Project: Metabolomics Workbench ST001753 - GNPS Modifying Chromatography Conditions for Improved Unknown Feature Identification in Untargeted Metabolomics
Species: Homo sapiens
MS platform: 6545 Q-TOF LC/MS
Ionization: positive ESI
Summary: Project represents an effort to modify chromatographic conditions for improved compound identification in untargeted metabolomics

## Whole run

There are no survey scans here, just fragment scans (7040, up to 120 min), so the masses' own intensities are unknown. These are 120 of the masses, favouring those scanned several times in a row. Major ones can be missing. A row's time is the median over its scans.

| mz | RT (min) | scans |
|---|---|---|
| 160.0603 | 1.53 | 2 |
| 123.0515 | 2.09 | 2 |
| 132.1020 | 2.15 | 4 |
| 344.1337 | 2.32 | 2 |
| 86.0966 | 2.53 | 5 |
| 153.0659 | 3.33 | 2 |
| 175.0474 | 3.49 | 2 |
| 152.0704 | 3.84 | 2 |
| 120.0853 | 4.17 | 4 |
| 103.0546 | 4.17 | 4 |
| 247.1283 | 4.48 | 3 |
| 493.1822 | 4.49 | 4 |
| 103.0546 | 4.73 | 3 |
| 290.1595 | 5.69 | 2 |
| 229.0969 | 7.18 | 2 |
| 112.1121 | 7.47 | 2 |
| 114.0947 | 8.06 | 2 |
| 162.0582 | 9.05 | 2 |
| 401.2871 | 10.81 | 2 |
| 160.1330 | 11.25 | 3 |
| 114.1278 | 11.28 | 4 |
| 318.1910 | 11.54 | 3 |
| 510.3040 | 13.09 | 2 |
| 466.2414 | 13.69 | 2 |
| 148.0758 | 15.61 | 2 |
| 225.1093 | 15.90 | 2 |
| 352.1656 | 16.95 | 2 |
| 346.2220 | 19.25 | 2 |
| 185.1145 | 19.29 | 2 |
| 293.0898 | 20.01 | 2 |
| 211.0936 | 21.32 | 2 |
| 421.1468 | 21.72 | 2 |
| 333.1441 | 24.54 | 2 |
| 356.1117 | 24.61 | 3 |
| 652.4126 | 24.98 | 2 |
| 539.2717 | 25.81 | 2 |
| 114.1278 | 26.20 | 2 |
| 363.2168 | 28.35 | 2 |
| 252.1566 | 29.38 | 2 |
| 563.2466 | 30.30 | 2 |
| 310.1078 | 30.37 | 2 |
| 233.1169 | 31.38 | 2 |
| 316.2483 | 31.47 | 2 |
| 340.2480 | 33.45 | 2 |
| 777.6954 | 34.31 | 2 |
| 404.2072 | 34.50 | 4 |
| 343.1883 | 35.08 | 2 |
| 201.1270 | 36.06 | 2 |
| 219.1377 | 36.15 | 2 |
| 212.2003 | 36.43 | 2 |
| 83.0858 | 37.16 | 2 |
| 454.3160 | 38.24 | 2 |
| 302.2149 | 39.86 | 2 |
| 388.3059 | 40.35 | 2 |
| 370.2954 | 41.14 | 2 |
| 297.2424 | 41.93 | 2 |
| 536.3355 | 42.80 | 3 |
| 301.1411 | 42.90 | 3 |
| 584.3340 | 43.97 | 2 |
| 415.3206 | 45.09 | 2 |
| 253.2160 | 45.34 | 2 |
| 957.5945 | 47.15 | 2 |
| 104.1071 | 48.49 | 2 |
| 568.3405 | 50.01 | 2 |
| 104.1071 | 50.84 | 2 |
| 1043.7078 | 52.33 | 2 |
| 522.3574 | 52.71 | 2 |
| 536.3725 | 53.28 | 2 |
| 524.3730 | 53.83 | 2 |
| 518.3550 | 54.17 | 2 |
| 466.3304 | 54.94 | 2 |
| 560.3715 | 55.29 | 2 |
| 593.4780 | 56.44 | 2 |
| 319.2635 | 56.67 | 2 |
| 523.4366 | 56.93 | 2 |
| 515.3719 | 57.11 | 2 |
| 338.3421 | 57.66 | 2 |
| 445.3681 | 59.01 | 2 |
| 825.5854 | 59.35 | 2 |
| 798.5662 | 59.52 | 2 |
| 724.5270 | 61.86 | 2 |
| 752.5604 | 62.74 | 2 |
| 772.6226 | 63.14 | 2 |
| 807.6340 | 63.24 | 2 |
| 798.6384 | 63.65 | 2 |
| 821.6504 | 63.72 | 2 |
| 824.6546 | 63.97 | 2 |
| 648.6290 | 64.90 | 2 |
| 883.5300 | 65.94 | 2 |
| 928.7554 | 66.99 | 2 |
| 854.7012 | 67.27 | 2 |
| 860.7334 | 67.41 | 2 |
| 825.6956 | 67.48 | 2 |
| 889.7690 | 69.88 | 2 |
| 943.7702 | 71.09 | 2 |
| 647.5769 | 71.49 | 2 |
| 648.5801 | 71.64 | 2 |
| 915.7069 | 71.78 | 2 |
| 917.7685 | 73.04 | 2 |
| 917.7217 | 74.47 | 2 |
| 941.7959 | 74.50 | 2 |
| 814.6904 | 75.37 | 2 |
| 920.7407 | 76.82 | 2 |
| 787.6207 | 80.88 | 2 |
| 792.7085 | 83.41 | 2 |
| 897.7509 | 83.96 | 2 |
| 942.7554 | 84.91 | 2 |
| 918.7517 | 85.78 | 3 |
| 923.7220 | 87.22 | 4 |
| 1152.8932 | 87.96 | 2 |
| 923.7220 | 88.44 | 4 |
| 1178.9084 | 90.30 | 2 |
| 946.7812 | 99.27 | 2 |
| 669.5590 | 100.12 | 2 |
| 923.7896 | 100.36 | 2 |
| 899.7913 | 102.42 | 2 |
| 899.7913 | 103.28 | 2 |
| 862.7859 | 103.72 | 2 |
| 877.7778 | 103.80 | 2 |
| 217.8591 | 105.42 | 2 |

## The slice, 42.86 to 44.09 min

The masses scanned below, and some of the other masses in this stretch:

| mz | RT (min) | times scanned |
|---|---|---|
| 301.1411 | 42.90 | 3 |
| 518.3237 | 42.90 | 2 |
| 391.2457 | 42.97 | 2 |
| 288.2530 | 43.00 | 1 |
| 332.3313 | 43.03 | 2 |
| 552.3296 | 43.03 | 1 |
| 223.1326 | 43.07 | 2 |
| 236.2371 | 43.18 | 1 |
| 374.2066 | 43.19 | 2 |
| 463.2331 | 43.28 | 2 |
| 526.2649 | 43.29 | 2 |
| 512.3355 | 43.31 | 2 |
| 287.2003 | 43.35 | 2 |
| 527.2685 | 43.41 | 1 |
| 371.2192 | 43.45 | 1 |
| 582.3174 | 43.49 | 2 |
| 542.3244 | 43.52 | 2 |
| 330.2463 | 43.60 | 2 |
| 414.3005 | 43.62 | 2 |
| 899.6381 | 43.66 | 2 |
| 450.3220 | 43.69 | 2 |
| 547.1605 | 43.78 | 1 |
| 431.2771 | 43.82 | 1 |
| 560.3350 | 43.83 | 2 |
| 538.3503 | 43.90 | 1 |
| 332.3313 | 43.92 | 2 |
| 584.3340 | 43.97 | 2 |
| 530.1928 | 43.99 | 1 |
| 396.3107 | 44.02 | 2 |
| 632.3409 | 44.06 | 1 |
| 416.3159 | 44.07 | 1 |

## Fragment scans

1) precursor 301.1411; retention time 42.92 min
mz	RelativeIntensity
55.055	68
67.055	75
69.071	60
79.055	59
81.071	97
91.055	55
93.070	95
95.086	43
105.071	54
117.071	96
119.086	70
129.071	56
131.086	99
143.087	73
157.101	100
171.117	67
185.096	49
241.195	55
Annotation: Tentative composition C16H22NaO4+. This scan alone may not settle the call.
Peak assignments: 79.055 C6H7+ | 91.055 C7H7+ | 93.070 C7H9+ | 119.086 C9H11+ (C7H11NaO4 lost) | 131.086 C10H11+ (C6H11NaO4 lost) | 157.101 C12H13+ (C4H9NaO4 lost) | 171.117 C13H15+ (C3H7NaO4 lost) | 185.096 C13H13O+
Candidates for C16H22O4 [M+Na]+, with the chance of each: MEHP, CCCCC(CC)COC(=O)c1ccccc1C(=O)O: 0.28 | Diisobutyl phthalate, CC(C)COC(=O)c1ccccc1C(=O)OCC(C)C: 0.06 | Octyl hydrogen phthalate, CCCCCCCCOC(=O)c1ccccc1C(=O)O: 0.06 | none of these: 0.60

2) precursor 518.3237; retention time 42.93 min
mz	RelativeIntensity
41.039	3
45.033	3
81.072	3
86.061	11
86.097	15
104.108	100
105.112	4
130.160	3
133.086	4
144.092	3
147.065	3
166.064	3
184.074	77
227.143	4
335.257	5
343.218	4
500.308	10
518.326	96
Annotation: Level 3: LPC 18:3 | C26H48NO7P | [M+H]+. Double-bond position and branching are not determined.
Peak assignments: 86.097 C5H12N+ | 184.074 C5H15NO4P+ | 335.257 C21H35O3+ (C5H14NO4P lost) | 518.326 C26H49NO7P+ (precursor)

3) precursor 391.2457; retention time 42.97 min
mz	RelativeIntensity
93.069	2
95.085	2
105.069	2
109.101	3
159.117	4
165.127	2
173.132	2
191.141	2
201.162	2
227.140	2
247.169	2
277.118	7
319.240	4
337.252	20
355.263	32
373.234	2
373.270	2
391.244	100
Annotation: Fragments with one fitting formula: 173.132 C13H17+, 159.117 C12H15+, 109.101 C8H13+, 95.085 C7H11+, 93.069 C7H9+.

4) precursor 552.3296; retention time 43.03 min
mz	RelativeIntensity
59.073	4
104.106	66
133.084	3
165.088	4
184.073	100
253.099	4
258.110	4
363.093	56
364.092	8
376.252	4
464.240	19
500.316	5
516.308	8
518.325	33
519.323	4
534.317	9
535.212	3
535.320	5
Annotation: C26H51NO9P+; most likely C26H50NO9P as [M+H]+. No structure assigned.
Peak assignments: 104.106 C5H14NO+ | 184.073 C5H15NO4P+ | 464.240 C21H39NO8P+ (C5H12O lost) | 516.308 C26H47NO7P+ (2 H2O lost) | 534.317 C26H49NO8P+ (H2O lost)

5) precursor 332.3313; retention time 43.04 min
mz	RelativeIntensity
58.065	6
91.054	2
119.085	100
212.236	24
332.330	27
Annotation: Composition C23H42N+; not identified further. Class: Benzene and substituted derivatives.
Peak assignments: 58.065 C3H8N+ | 119.085 C9H11+ | 212.236 C14H30N+ (C9H12 lost) | 332.330 C23H42N+ (precursor)

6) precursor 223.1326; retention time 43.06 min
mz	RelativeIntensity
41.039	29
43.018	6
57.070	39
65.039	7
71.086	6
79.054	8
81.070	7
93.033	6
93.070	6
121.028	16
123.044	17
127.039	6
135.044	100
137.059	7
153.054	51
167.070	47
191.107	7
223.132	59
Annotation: Composition C13H19O3+; not identified further.
Peak assignments: 41.039 C3H5+ (C10H14O3 lost) | 43.018 C2H3O+ (C11H16O2 lost) | 57.070 C4H9+ (C9H10O3 lost) | 65.039 C5H5+ (C8H14O3 lost) | 71.086 C5H11+ (C8H8O3 lost) | 79.054 C6H7+ (C7H12O3 lost) | 81.070 C6H9+ (C7H10O3 lost) | 93.033 C6H5O+ (C7H14O2 lost) | 93.070 C7H9+ (C6H10O3 lost) | 121.028 C7H5O2+ (C6H14O lost) | 123.044 C7H7O2+ (C6H12O lost) | 127.039 C6H7O3+ (C7H12 lost) | 135.044 C8H7O2+ (C5H12O lost) | 137.059 C8H9O2+ (C5H10O lost) | 153.054 C8H9O3+ (C5H10 lost) | 167.070 C9H11O3+ (C4H8 lost) | 191.107 C12H15O2+ (CH4O lost) | 223.132 C13H19O3+ (precursor)

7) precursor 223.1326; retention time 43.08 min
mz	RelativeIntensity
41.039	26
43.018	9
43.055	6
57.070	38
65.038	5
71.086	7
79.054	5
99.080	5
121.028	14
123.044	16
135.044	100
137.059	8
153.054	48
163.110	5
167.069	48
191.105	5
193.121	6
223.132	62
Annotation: Composition C13H19O3+; not identified further.
Peak assignments: 41.039 C3H5+ (C10H14O3 lost) | 43.018 C2H3O+ (C11H16O2 lost) | 43.055 C3H7+ (C10H12O3 lost) | 57.070 C4H9+ (C9H10O3 lost) | 65.038 C5H5+ (C8H14O3 lost) | 71.086 C5H11+ (C8H8O3 lost) | 79.054 C6H7+ (C7H12O3 lost) | 99.080 C6H11O+ (C7H8O2 lost) | 121.028 C7H5O2+ (C6H14O lost) | 123.044 C7H7O2+ (C6H12O lost) | 135.044 C8H7O2+ (C5H12O lost) | 137.059 C8H9O2+ (C5H10O lost) | 153.054 C8H9O3+ (C5H10 lost) | 167.069 C9H11O3+ (C4H8 lost) | 191.105 C12H15O2+ (CH4O lost) | 193.121 C12H17O2+ (CH2O lost) | 223.132 C13H19O3+ (precursor)

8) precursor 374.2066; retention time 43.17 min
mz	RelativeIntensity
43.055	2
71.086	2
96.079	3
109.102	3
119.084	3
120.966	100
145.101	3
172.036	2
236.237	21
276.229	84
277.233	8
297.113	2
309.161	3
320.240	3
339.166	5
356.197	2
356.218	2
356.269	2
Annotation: Composition C16H34NNaO5P+; not identified further.

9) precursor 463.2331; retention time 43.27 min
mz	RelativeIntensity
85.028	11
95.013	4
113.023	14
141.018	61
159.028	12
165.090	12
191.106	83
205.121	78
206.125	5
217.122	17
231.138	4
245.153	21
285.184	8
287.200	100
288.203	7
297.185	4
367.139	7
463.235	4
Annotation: Composition C25H35O8+; not identified further.
Peak assignments: 85.028 C4H5O2+ | 95.013 C5H3O2+ | 113.023 C5H5O3+ | 141.018 C6H5O4+ | 159.028 C6H7O5+ | 165.090 C10H13O2+ | 191.106 C12H15O2+ | 205.121 C13H17O2+ | 217.122 C14H17O2+ | 245.153 C16H21O2+ | 285.184 C19H25O2+ (C6H10O6 lost) | 287.200 C19H27O2+ (C6H8O6 lost) | 297.185 C20H25O2+ (C5H10O6 lost) | 367.139 C18H23O8+ (C7H12 lost) | 463.235 C25H35O8+ (precursor)

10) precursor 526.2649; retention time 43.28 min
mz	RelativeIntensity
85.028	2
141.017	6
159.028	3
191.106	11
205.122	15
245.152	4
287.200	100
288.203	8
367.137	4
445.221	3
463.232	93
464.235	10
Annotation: C26H40NO10+; most likely C26H36O10 as [M+NH4]+. No structure assigned. Class: Prenol lipids.
Peak assignments: 141.017 C6H5O4+ | 191.106 C12H15O2+ | 205.122 C13H17O2+ | 245.152 C16H21O2+ | 287.200 C19H27O2+ | 463.232 C25H35O8+ (CH5NO2 lost)

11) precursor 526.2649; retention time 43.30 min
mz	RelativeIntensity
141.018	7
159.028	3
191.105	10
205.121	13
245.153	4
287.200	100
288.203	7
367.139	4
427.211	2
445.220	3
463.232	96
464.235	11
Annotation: C26H40NO10+; most likely C26H36O10 as [M+NH4]+. No structure assigned. Class: Prenol lipids.
Peak assignments: 141.018 C6H5O4+ | 191.105 C12H15O2+ | 205.121 C13H17O2+ | 245.153 C16H21O2+ | 287.200 C19H27O2+ | 463.232 C25H35O8+ (CH5NO2 lost)

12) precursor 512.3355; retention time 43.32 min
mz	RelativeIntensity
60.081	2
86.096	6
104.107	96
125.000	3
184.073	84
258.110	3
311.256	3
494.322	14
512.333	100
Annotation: A weak lead: LPC 16:0;O, C24H50NO8P, [M+H]+.
Peak assignments: 86.096 C5H12N+ | 104.107 C5H14NO+ | 184.073 C5H15NO4P+ | 494.322 C24H49NO7P+ (H2O lost) | 512.333 C24H51NO8P+ (precursor)

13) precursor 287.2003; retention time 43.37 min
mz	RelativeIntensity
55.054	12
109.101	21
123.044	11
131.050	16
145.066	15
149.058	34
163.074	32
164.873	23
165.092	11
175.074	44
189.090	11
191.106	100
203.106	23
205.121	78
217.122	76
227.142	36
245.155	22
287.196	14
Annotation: Composition C19H27O2+; not identified further. Class: Prenol lipids.
Peak assignments: 55.054 C4H7+ | 109.101 C8H13+ (C11H14O2 lost) | 123.044 C7H7O2+ (C12H20 lost) | 131.050 C9H7O+ (C10H20O lost) | 165.092 C10H13O2+ (C9H14 lost) | 189.090 C12H13O2+ (C7H14 lost) | 191.106 C12H15O2+ (C7H12 lost) | 203.106 C13H15O2+ (C6H12 lost) | 205.121 C13H17O2+ (C6H10 lost) | 217.122 C14H17O2+ (C5H10 lost) | 227.142 C16H19O+ (C3H8O lost)

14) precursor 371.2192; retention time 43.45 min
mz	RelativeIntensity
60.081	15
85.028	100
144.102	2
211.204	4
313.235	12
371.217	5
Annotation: Fragments with one fitting formula: 85.028 C4H5O2+, 60.081 C3H10N+. Often a marker: 85.028 (the acylcarnitine marker); isomers are possible.

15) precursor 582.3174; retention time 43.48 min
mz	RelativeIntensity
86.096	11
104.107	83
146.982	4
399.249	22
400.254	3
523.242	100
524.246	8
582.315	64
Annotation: A weak lead: PC 20:3, C28H50NO8P, [M+Na]+.
Peak assignments: 86.096 C5H12N+ | 104.107 C5H14NO+ | 523.242 C25H41NaO8P+ (C3H9N lost) | 582.315 C28H50NNaO8P+ (precursor)

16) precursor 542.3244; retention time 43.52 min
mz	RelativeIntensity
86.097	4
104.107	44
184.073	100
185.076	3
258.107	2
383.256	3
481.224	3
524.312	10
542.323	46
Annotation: Lipid: LPC 20:5 (C28H48NO7P, [M+H]+). Double-bond position and branching are not determined.
Peak assignments: 104.107 C5H14NO+ | 184.073 C5H15NO4P+ | 524.312 C28H47NO6P+ (H2O lost) | 542.323 C28H49NO7P+ (precursor)

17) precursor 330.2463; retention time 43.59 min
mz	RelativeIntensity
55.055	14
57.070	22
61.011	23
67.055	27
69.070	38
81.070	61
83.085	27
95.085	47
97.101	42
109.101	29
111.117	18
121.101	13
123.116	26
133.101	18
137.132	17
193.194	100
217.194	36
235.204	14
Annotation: Fragments with one fitting formula: 137.132 C10H17+, 123.116 C9H15+, 121.101 C9H13+, 111.117 C8H15+, 109.101 C8H13+, 97.101 C7H13+, 95.085 C7H11+, 83.085 C6H11+, 81.070 C6H9+, 69.070 C5H9+, 67.055 C5H7+, 57.070 C4H9+, 55.055 C4H7+. Ranked ion formulas (unconfirmed): C18H36NO2S+ 0.48.

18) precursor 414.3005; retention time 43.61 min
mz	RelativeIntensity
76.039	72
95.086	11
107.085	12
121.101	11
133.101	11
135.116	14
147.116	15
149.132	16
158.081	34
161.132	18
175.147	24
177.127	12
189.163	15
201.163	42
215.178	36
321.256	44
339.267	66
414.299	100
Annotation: Composition C26H40NO3+; not identified further. Class: Steroids and steroid derivatives. Possibly formed in the source.
Peak assignments: 76.039 C2H6NO2+ | 95.086 C7H11+ | 107.085 C8H11+ | 121.101 C9H13+ | 133.101 C10H13+ | 135.116 C10H15+ | 147.116 C11H15+ | 149.132 C11H17+ | 158.081 C7H12NO3+ | 161.132 C12H17+ | 175.147 C13H19+ | 177.127 C12H17O+ | 189.163 C14H21+ | 201.163 C15H21+ | 215.178 C16H23+ (C10H17NO3 lost) | 321.256 C24H33+ (C2H7NO3 lost) | 339.267 C24H35O+ (C2H5NO2 lost) | 414.299 C26H40NO3+ (precursor)

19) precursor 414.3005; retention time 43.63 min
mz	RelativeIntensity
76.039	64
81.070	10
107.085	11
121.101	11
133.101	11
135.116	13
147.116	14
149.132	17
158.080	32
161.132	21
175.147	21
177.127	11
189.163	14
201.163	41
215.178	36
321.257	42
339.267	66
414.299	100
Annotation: Composition C26H40NO3+; not identified further. Class: Steroids and steroid derivatives. Possibly formed in the source.
Peak assignments: 76.039 C2H6NO2+ | 81.070 C6H9+ | 107.085 C8H11+ | 121.101 C9H13+ | 133.101 C10H13+ | 135.116 C10H15+ | 147.116 C11H15+ | 149.132 C11H17+ | 158.080 C7H12NO3+ | 161.132 C12H17+ | 175.147 C13H19+ | 177.127 C12H17O+ | 189.163 C14H21+ | 201.163 C15H21+ | 215.178 C16H23+ (C10H17NO3 lost) | 321.257 C24H33+ (C2H7NO3 lost) | 339.267 C24H35O+ (C2H5NO2 lost) | 414.299 C26H40NO3+ (precursor)

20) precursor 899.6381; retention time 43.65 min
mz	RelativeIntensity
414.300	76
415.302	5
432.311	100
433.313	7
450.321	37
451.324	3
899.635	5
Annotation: Composition C52H87N2O10+; not identified further. Class: Steroids and steroid derivatives.
Peak assignments: 414.300 C26H40NO3+ | 432.311 C26H42NO4+ | 450.321 C26H44NO5+ | 899.635 C52H87N2O10+ (precursor)

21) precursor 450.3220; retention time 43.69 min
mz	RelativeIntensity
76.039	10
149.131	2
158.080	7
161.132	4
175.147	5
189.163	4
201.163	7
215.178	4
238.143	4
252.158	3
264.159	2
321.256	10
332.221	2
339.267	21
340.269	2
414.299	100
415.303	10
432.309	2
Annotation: Level 2: Glycoursodeoxycholic acid | C26H43NO5 | [M+H]+ | CC(CCC(=O)NCC(=O)O)C1CCC2C3C(O)CC4CC(O)CCC4(C)C3CCC12C The isomer glycodeoxycholic acid (CC(CCC(=O)NCC(=O)O)C1CCC2C3CCC4CC(O)CCC4(C)C3CC(O)C12C) fits about as well.
Peak assignments: 76.039 C2H6NO2+ | 149.131 C11H17+ | 161.132 C12H17+ | 175.147 C13H19+ | 189.163 C14H21+ | 201.163 C15H21+ | 215.178 C16H23+ | 238.143 C13H20NO3+ | 252.158 C14H22NO3+ (C12H22O2 lost) | 321.256 C24H33+ | 339.267 C24H35O+ | 414.299 C26H40NO3+ (2 H2O lost) | 432.309 C26H42NO4+ (H2O lost)

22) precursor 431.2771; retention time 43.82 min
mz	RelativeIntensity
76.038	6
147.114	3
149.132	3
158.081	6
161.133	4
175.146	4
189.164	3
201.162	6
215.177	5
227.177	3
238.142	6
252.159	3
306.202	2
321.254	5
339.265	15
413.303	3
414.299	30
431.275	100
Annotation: Tentative composition C24H40NaO5+. Another ion of the same compound would help confirm this.

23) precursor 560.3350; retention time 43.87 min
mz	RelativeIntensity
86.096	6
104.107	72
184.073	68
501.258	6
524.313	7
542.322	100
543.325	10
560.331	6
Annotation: Likely the lipid LPC 20:4;O (C28H50NO8P, [M+H]+).
Peak assignments: 86.096 C5H12N+ | 104.107 C5H14NO+ | 184.073 C5H15NO4P+ | 501.258 C25H42O8P+ (C3H9N lost) | 524.313 C28H47NO6P+ (2 H2O lost) | 542.322 C28H49NO7P+ (H2O lost) | 560.331 C28H51NO8P+ (precursor)

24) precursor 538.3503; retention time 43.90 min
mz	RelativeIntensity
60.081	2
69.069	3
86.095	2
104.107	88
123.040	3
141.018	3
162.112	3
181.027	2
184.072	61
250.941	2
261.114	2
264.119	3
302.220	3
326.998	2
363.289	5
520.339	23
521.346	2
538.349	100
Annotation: Likely the lipid LPC 18:1;O (C26H52NO8P, [M+H]+).
Peak assignments: 104.107 C5H14NO+ | 184.072 C5H15NO4P+ | 363.289 C23H39O3+ | 520.339 C26H51NO7P+ (H2O lost) | 538.349 C26H53NO8P+ (precursor)

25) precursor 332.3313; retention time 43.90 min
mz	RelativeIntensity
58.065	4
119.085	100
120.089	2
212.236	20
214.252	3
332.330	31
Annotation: Composition C23H42N+; not identified further.
Peak assignments: 58.065 C3H8N+ | 119.085 C9H11+ | 212.236 C14H30N+ (C9H12 lost) | 332.330 C23H42N+ (precursor)

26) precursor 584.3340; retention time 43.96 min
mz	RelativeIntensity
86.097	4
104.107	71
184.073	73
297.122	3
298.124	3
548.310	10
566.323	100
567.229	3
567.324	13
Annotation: C30H51NO8P+; most likely C30H50NO8P as [M+H]+. No structure assigned. Class: Glycerophospholipids.
Peak assignments: 86.097 C5H12N+ | 104.107 C5H14NO+ | 184.073 C5H15NO4P+ | 548.310 C30H47NO6P+ (2 H2O lost) | 566.323 C30H49NO7P+ (H2O lost)

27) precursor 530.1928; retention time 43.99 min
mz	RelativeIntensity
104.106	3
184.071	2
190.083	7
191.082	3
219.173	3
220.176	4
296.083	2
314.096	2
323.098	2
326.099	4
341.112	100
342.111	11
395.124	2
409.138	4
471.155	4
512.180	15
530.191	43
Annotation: Losses from the precursor: H2O to 512.180. Ranked ion formulas (unconfirmed): C29H28N3O7+ 0.18.

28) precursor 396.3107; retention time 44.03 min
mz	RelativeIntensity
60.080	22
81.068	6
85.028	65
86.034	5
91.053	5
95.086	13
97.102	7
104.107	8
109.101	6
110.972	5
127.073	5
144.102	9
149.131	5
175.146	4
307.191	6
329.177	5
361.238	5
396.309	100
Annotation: Composition C23H42NO4+; not identified further. Class: Fatty Acyls.
Peak assignments: 60.080 C3H10N+ | 85.028 C4H5O2+ | 91.053 C7H7+ | 95.086 C7H11+ | 97.102 C7H13+ | 104.107 C5H14NO+ | 109.101 C8H13+ | 144.102 C7H14NO2+ | 396.309 C23H42NO4+ (precursor)

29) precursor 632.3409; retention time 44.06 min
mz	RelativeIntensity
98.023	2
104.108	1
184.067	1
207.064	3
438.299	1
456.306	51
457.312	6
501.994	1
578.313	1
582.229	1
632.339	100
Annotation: Tentatively CC(CCC(=O)NCC(=O)O)C1CCC2C3CCC4CC(OC5OC(C(=O)O)C(O)C(O)C5O)CCC4(C)C3CCC12C or a related isomer (C32H51NO10, [M+Na]+).
Peak assignments: 456.306 C26H43NNaO4+ (C6H8O6 lost) | 632.339 C32H51NNaO10+ (precursor)
Candidates for C32H51NO10 [M+Na]+, with the chance of each: CC(CCC(=O)NCC(=O)O)C1CCC2C3CCC4CC(OC5OC(C(=O)O)C(O)C(O)C5O)CCC4(C)C3CCC12C: 0.40 | none of these: 0.60

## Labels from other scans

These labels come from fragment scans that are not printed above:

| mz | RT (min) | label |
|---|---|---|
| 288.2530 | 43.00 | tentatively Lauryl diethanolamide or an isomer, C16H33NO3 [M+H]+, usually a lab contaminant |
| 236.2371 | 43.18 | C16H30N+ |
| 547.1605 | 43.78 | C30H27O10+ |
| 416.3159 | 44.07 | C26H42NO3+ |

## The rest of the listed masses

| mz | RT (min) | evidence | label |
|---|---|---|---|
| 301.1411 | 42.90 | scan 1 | tentatively C16H22NaO4+ |
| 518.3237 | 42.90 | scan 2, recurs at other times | LPC 18:3, C26H48NO7P [M+H]+ (perhaps background, or a peak's tail) |
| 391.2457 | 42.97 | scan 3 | unlabelled |
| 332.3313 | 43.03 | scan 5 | C23H42N+ |
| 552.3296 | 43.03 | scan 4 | probably C26H50NO9P [M+H]+ |
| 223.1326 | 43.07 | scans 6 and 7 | C13H19O3+ |
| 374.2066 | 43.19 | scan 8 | probably C16H34NNaO5P+ |
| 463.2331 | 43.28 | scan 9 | C25H35O8+ |
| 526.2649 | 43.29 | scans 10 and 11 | probably C26H36O10 [M+NH4]+ |
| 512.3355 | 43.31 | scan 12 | tentatively LPC 16:0;O, C24H50NO8P [M+H]+ |
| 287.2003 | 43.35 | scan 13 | C19H27O2+ |
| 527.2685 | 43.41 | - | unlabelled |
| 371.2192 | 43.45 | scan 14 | unlabelled |
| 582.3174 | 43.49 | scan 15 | tentatively PC 20:3, C28H50NO8P [M+Na]+ |
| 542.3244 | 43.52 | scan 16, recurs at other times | LPC 20:5, C28H48NO7P [M+H]+ (perhaps background, or a peak's tail) |
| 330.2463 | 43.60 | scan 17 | unlabelled |
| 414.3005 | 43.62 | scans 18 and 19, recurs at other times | C26H40NO3+ (perhaps background, or a peak's tail) |
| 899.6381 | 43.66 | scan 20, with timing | probably [2M+H]+ of the molecule that gives 450.3220 (putatively Glycoursodeoxycholic acid or an isomer) |
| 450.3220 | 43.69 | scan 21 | putatively Glycoursodeoxycholic acid or an isomer, C26H43NO5 [M+H]+ |
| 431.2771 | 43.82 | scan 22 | tentatively C24H40NaO5+ |
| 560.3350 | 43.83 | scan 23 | likely LPC 20:4;O, C28H50NO8P [M+H]+ |
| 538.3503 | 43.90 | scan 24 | likely LPC 18:1;O, C26H52NO8P [M+H]+ |
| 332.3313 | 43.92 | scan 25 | C23H42N+ |
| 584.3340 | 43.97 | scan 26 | probably C30H50NO8P [M+H]+ |
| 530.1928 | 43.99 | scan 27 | unlabelled |
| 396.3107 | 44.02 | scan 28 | C23H42NO4+ |
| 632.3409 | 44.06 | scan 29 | tentatively CC(CCC(=O)NCC(=O)O)C1CCC2C3CCC4CC(OC5OC(C(=O)O)C(O)C(O)C5O)CCC4(C)C3CCC12C or an isomer, C32H51NO10 [M+Na]+ |

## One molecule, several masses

- At 43.69 min, 2 masses probably come from one molecule, putatively Glycoursodeoxycholic acid or an isomer (C26H43NO5): 450.3220 [M+H]+ and 899.6381 [2M+H]+.